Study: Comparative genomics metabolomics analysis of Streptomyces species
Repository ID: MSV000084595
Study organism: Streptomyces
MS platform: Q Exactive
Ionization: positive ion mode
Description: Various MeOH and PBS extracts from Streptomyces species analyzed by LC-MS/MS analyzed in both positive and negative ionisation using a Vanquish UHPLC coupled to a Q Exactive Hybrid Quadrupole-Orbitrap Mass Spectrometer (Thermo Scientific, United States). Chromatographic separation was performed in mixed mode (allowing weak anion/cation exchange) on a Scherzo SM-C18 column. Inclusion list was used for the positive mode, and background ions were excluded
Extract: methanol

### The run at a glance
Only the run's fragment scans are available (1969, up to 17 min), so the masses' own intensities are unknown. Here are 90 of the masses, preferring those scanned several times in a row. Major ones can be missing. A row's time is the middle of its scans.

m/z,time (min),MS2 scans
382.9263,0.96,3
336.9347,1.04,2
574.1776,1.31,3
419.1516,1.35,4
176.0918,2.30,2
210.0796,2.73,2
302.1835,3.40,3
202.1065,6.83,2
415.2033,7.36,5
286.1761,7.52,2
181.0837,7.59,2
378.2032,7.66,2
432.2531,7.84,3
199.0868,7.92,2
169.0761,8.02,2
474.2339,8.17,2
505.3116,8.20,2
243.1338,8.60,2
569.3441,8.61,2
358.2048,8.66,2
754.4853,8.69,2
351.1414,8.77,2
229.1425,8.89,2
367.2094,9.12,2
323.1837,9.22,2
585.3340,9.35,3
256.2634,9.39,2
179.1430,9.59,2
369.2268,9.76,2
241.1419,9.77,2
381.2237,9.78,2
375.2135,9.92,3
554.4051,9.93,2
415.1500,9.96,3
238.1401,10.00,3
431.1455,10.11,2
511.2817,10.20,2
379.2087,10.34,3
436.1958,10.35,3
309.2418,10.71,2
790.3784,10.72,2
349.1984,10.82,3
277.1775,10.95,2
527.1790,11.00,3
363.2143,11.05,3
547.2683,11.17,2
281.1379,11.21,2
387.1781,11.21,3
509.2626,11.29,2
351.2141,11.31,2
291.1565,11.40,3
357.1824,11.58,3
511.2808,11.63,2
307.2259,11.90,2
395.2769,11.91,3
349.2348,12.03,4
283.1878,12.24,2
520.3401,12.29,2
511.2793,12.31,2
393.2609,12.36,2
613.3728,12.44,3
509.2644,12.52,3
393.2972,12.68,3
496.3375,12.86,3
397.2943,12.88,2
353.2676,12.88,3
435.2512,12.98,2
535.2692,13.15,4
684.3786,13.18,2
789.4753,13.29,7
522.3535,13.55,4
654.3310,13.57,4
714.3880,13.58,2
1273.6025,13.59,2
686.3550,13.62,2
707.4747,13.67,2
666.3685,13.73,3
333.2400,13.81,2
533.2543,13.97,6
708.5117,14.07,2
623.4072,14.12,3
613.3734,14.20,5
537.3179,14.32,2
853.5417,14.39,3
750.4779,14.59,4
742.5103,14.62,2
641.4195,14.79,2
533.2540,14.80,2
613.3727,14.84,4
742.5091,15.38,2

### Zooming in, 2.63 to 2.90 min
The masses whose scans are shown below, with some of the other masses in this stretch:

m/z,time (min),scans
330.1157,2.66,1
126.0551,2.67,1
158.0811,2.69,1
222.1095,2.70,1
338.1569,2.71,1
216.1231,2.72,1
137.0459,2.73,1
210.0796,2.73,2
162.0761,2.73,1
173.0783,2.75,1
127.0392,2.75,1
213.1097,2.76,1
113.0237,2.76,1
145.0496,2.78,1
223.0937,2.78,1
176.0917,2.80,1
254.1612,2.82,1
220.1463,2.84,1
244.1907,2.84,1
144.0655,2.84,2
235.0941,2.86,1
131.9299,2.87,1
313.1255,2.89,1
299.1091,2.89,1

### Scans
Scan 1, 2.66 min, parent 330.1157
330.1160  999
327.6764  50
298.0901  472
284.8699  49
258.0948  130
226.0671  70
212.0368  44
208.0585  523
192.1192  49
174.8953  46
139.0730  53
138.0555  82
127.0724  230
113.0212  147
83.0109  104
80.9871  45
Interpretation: Ion C12H21NNaO8+, likely [M+Na]+ of C12H21NO8; structure open. (p = 0.96). Likely class: Organooxygen compounds.
Peak assignments:
- 83.0109 C2H4NaO2+
- 113.0212 C3H6NaO3+
- 127.0724 C5H12NaO2+
- 138.0555 C7H8NO2+
- 139.0730 C6H12NaO2+
- 208.0585 C8H11NNaO4+
- 258.0948 C9H17NNaO6+ (C3H4O2 lost)
- 298.0901 C11H17NNaO7+ (CH4O lost)
- 330.1160 C12H21NNaO8+ (precursor)
Chance of each structure for C12H21NO8 [M+Na]+:
- COC1OC(CO)C(O)C(OC(C)C(=O)O)C1NC(C)=O, p=0.49
- none of these, p=0.51

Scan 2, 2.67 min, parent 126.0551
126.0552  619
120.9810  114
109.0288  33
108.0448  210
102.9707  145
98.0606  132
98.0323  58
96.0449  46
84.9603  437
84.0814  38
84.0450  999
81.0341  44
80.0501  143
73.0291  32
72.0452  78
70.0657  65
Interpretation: Ion formula C6H8NO2+; adduct and structure open. (p = 0.95).
Peak assignments:
- 70.0657 C4H8N+ (C2O2 lost)
- 72.0452 C3H6NO+ (C3H2O lost)
- 80.0501 C5H6N+ (CH2O2 lost)
- 81.0341 C5H5O+ (CH3NO lost)
- 84.0450 C4H6NO+ (C2H2O lost)
- 96.0449 C5H6NO+ (CH2O lost)
- 98.0606 C5H8NO+ (CO lost)
- 108.0448 C6H6NO+ (H2O lost)
- 126.0552 C6H8NO2+ (precursor)

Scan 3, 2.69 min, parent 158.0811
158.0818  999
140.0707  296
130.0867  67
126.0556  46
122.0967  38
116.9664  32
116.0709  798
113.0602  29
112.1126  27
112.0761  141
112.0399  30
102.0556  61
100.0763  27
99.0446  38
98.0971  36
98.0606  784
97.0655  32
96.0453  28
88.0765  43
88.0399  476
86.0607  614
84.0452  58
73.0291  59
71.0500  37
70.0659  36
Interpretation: Ion formula C7H12NO3+; adduct and structure open. (p = 0.99).
Peak assignments:
- 70.0659 C4H8N+ (C3H4O3 lost)
- 71.0500 C4H7O+ (C3H5NO2 lost)
- 73.0291 C3H5O2+ (C4H7NO lost)
- 84.0452 C4H6NO+ (C3H6O2 lost)
- 86.0607 C4H8NO+ (C3H4O2 lost)
- 88.0399 C3H6NO2+ (C4H6O lost)
- 88.0765 C4H10NO+ (C3H2O2 lost)
- 97.0655 C6H9O+ (CH3NO2 lost)
- 98.0606 C5H8NO+ (C2H4O2 lost)
- 99.0446 C5H7O2+ (C2H5NO lost)
- 102.0556 C4H8NO2+ (C3H4O lost)
- 112.0761 C6H10NO+ (CH2O2 lost)
- 116.0709 C5H10NO2+ (C2H2O lost)
- 126.0556 C6H8NO2+ (CH4O lost)
- 130.0867 C6H12NO2+ (CO lost)
- 140.0707 C7H10NO2+ (H2O lost)
- 158.0818 C7H12NO3+ (precursor)

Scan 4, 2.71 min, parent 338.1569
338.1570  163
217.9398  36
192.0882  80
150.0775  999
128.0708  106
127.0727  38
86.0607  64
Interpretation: Ion C13H20N7O4+, likely [M+H]+ of C13H19N7O4; structure open. (p = 0.82). Likely class: Purine nucleosides.
Peak assignments:
- 86.0607 C4H8NO+
- 128.0708 C6H10NO2+
- 150.0775 C6H8N5+
- 192.0882 C8H10N5O+
- 338.1570 C13H20N7O4+ (precursor)

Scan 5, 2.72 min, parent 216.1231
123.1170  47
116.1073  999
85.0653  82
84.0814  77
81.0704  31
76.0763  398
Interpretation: Ion formula C10H18NO4+; adduct and structure open. (p = 0.99).
Peak assignments:
- 76.0763 C3H10NO+
- 84.0814 C5H10N+
- 85.0653 C5H9O+
- 116.1073 C6H14NO+
- 123.1170 C9H15+ (CH3NO4 lost)

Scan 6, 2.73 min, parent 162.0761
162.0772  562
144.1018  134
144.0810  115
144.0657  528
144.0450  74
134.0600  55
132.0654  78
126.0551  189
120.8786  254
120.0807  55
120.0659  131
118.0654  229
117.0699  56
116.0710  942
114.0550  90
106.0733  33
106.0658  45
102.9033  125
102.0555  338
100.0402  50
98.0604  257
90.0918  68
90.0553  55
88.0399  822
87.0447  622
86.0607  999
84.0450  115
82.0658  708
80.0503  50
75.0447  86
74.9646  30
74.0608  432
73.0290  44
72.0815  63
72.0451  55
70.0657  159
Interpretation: Ion formula C6H12NO4+; adduct and structure open. (p = 1.00). Likely class: Carboxylic acids and derivatives.
Peak assignments:
- 70.0657 C4H8N+ (C2H4O4 lost)
- 72.0451 C3H6NO+ (C3H6O3 lost)
- 72.0815 C4H10N+ (C2H2O4 lost)
- 73.0290 C3H5O2+ (C3H7NO2 lost)
- 74.0608 C3H8NO+ (C3H4O3 lost)
- 75.0447 C3H7O2+ (C3H5NO2 lost)
- 80.0503 C5H6N+
- 82.0658 C5H8N+ (CH4O4 lost)
- 84.0450 C4H6NO+ (C2H6O3 lost)
- 86.0607 C4H8NO+ (C2H4O3 lost)
- 87.0447 C4H7O2+ (C2H5NO2 lost)
- 88.0399 C3H6NO2+ (C3H6O2 lost)
- 90.0553 C3H8NO2+ (C3H4O2 lost)
- 90.0918 C4H12NO+ (C2O3 lost)
- 98.0604 C5H8NO+ (CH2O2 + H2O lost)
- 100.0402 C4H6NO2+ (C2H6O2 lost)
- 102.0555 C4H8NO2+ (C2H4O2 lost)
- 114.0550 C5H8NO2+ (CH4O2 lost)
- 116.0710 C5H10NO2+ (CH2O2 lost)
- 120.0659 C4H10NO3+ (C2H2O lost)
- 126.0551 C6H8NO2+ (2 H2O lost)
- 132.0654 C5H10NO3+ (CH2O lost)
- 144.0657 C6H10NO3+ (H2O lost)
- 162.0772 C6H12NO4+ (precursor)

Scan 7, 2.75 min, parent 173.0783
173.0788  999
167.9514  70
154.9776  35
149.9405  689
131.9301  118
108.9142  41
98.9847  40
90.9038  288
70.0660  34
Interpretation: Ion formula probably C6H14NaO4+. Much of the strong signal is not assigned to this ion.

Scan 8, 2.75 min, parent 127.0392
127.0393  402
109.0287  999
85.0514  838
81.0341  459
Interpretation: Ion formula C6H7O3+; adduct and structure open. (p = 1.00). Likely class: Phenols.
Peak assignments:
- 81.0341 C5H5O+ (CH2O2 lost)
- 109.0287 C6H5O2+ (H2O lost)
- 127.0393 C6H7O3+ (precursor)

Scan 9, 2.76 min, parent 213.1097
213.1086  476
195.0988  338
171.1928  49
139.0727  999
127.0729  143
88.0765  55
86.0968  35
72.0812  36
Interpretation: Ion C7H13N6O2+, likely [M+H]+ of C7H12N6O2; structure open. (p = 0.74).
Peak assignments:
- 88.0765 C4H10NO+
- 195.0988 C7H11N6O+ (H2O lost)
- 213.1086 C7H13N6O2+ (precursor)

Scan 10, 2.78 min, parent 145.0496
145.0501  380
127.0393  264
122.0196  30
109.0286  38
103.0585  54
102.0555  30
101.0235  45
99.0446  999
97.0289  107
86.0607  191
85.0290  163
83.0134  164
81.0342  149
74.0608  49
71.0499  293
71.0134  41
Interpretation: Ion formula C6H9O4+; adduct and structure open. (p = 1.00).
Peak assignments:
- 71.0134 C3H3O2+ (C3H6O2 lost)
- 71.0499 C4H7O+ (C2H2O3 lost)
- 81.0342 C5H5O+ (CH2O2 + H2O lost)
- 83.0134 C4H3O2+ (C2H6O2 lost)
- 85.0290 C4H5O2+ (C2H4O2 lost)
- 97.0289 C5H5O2+ (CH4O2 lost)
- 99.0446 C5H7O2+ (CH2O2 lost)
- 101.0235 C4H5O3+ (C2H4O lost)
- 127.0393 C6H7O3+ (H2O lost)
- 145.0501 C6H9O4+ (precursor)

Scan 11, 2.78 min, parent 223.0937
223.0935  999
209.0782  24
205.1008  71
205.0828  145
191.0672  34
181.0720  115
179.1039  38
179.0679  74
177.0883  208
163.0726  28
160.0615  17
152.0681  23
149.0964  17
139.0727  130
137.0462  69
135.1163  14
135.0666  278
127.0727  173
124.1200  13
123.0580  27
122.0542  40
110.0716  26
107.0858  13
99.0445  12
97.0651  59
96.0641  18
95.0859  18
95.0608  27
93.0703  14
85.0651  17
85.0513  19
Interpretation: Ion C8H11N6O2+, likely [M+H]+ of C8H10N6O2; structure open. (p = 0.94).
Peak assignments:
- 95.0608 C5H7N2+
- 110.0716 C5H8N3+
- 135.0666 C6H7N4+ (C2H4N2O2 lost)
- 137.0462 C5H5N4O+ (C3H6N2O lost)
- 160.0615 C7H6N5+ (CH5NO2 lost)
- 163.0726 C6H7N6+ (C2H4O2 lost)
- 177.0883 C7H9N6+ (CH2O2 lost)
- 179.0679 C6H7N6O+ (C2H4O lost)
- 179.1039 C7H11N6+ (CO2 lost)
- 181.0720 C7H9N4O2+ (CH2N2 lost)
- 191.0672 C7H7N6O+ (CH4O lost)
- 205.0828 C8H9N6O+ (H2O lost)
- 209.0782 C7H9N6O2+ (CH2 lost)
- 223.0935 C8H11N6O2+ (precursor)
Chance of each structure for C8H10N6O2 [M+H]+:
- C#CCC(Nc1nc(N)nc(N)n1)C(=O)O (in silico), p=0.17
- none of these, p=0.83

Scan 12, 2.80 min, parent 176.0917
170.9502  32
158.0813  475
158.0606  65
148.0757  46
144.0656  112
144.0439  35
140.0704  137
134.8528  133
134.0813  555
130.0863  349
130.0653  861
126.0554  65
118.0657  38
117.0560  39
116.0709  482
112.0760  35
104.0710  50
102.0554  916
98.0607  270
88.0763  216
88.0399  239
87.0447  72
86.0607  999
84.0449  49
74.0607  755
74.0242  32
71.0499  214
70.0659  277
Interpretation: Ion C7H14NO4+, likely [M+H]+ of C7H13NO4; structure open. (p = 0.96).
Peak assignments:
- 70.0659 C4H8N+
- 71.0499 C4H7O+
- 74.0607 C3H8NO+
- 84.0449 C4H6NO+ (C3H8O3 lost)
- 86.0607 C4H8NO+ (C3H6O3 lost)
- 87.0447 C4H7O2+ (C3H7NO2 lost)
- 88.0399 C3H6NO2+ (C4H8O2 lost)
- 88.0763 C4H10NO+ (C3H4O3 lost)
- 98.0607 C5H8NO+ (C2H6O3 lost)
- 102.0554 C4H8NO2+ (C3H6O2 lost)
- 104.0710 C4H10NO2+ (C3H4O2 lost)
- 116.0709 C5H10NO2+ (C2H4O2 lost)
- 126.0554 C6H8NO2+
- 130.0863 C6H12NO2+ (CH2O2 lost)
- 134.0813 C5H12NO3+ (C2H2O lost)
- 140.0704 C7H10NO2+ (2 H2O lost)
- 144.0656 C6H10NO3+ (CH4O lost)
- 158.0813 C7H12NO3+ (H2O lost)

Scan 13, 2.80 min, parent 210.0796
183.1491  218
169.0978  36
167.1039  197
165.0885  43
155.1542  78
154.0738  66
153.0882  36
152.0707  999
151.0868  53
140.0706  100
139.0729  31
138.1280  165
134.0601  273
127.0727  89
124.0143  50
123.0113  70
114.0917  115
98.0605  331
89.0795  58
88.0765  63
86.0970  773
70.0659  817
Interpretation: Ion formula probably C7H16NO4S+. (p = 0.53).
Peak assignments:
- 70.0659 C4H8N+
- 86.0970 C5H12N+
- 88.0765 C4H10NO+
- 98.0605 C5H8NO+
- 114.0917 C6H12NO+ (CH4O3S lost)
- 123.0113 C3H7O3S+ (C4H9NO lost)
- 140.0706 C7H10NO2+
Chance of each structure for C7H15NO4S [M+H]+:
- 3[N-Morpholino]propane sulfonic acid, O=S(=O)(O)CCCN1CCOCC1, p=0.17
- none of these, p=0.83

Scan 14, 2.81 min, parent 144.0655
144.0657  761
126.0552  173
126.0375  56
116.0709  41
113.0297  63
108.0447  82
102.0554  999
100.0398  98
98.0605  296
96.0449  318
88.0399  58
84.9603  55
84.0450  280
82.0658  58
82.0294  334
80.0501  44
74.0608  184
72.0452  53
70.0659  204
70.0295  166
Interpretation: Ion formula C6H10NO3+; adduct and structure open. Possibly formed in the source. (p = 0.99).
Peak assignments:
- 70.0295 C3H4NO+ (C3H6O2 lost)
- 70.0659 C4H8N+ (C2H2O3 lost)
- 72.0452 C3H6NO+ (C3H4O2 lost)
- 74.0608 C3H8NO+ (C3H2O2 lost)
- 80.0501 C5H6N+ (CH2O2 + H2O lost)
- 82.0294 C4H4NO+ (C2H6O2 lost)
- 82.0658 C5H8N+ (CH2O3 lost)
- 84.0450 C4H6NO+ (C2H4O2 lost)
- 88.0399 C3H6NO2+ (C3H4O lost)
- 96.0449 C5H6NO+ (CH4O2 lost)
- 98.0605 C5H8NO+ (CH2O2 lost)
- 100.0398 C4H6NO2+ (C2H4O lost)
- 102.0554 C4H8NO2+ (C2H2O lost)
- 108.0447 C6H6NO+ (2 H2O lost)
- 116.0709 C5H10NO2+ (CO lost)
- 126.0552 C6H8NO2+ (H2O lost)
- 144.0657 C6H10NO3+ (precursor)

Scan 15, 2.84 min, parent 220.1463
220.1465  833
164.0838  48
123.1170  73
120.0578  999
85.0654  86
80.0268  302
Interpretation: Ion C11H23ClNO+, likely [M+H]+ of C11H22ClNO; structure open. (p = 0.80). Likely class: Piperidines.
Peak assignments:
- 80.0268 C2H7ClN+
- 85.0654 C5H9O+
- 120.0578 C5H11ClN+
- 123.1170 C9H15+
- 164.0838 C7H15ClNO+ (C4H8 lost)
- 220.1465 C11H23ClNO+ (precursor)
Chance of each structure for C11H22ClNO [M+H]+:
- CC1(C)CC(O)CC(C)(C)N1CCCl (in silico), p=0.18
- none of these, p=0.82

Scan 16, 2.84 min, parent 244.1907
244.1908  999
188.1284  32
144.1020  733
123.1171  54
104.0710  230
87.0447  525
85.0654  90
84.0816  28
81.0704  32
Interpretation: Ion C13H26NO3+, likely [M+H]+ of C13H25NO3; structure open. (p = 0.99). Likely class: Piperidines.
Peak assignments:
- 81.0704 C6H9+
- 85.0654 C5H9O+
- 87.0447 C4H7O2+
- 104.0710 C4H10NO2+
- 123.1171 C9H15+
- 144.1020 C7H14NO2+
- 188.1284 C9H18NO3+ (C4H8 lost)
- 244.1908 C13H26NO3+ (precursor)
Chance of each structure for C13H25NO3 [M+H]+:
- CC(=O)OCCN1C(C)(C)CC(O)CC1(C)C (in silico), p=0.13
- CC1(C)CC(O)CC(C)(C)N1CCCC(=O)O, p=0.06
- none of these, p=0.81

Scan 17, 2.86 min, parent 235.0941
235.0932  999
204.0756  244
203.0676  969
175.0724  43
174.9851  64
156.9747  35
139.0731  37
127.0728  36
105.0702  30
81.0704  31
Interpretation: Ion formula probably C11H16NaO4+. (p = 0.89).
Peak assignments:
- 175.0724 C9H12NaO2+ (C2H4O2 lost)
- 203.0676 C10H12NaO3+ (CH4O lost)
- 204.0756 C10H13NaO3+•
- 235.0932 C11H16NaO4+ (precursor)

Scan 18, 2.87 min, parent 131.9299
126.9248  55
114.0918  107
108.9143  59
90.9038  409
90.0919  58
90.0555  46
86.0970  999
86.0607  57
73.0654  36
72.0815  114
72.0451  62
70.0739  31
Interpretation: Reads as inorganic or metal-containing ion. A better scan would help confirm this. (p = 0.78)

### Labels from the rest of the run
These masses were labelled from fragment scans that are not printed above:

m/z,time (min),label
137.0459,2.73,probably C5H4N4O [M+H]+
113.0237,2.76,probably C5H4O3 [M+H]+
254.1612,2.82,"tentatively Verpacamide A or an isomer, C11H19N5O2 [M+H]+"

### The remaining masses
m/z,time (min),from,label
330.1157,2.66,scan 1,probably C12H21NO8 [M+Na]+
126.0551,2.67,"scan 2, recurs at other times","C6H8NO2+ (perhaps background, or a peak's tail)"
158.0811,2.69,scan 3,C7H12NO3+
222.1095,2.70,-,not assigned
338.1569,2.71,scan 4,probably C13H19N7O4 [M+H]+
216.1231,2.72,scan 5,C10H18NO4+
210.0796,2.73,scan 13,tentatively C7H16NO4S+
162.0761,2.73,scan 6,C6H12NO4+
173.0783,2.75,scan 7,tentatively C6H14NaO4+ (the spectrum may be mixed)
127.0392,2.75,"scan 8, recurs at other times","C6H7O3+ (perhaps background, or a peak's tail)"
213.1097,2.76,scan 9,probably C7H12N6O2 [M+H]+
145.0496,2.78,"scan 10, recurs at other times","C6H9O4+ (perhaps background, or a peak's tail)"
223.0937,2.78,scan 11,probably C8H10N6O2 [M+H]+
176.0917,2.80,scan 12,probably C7H13NO4 [M+H]+
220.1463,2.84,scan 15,probably C11H22ClNO [M+H]+
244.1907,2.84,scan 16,probably C13H25NO3 [M+H]+
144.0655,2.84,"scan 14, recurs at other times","C6H10NO3+ (perhaps background, or a peak's tail)"
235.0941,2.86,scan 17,tentatively C11H16NaO4+
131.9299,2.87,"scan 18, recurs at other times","probably an inorganic or metal-containing ion (perhaps background, or a peak's tail)"
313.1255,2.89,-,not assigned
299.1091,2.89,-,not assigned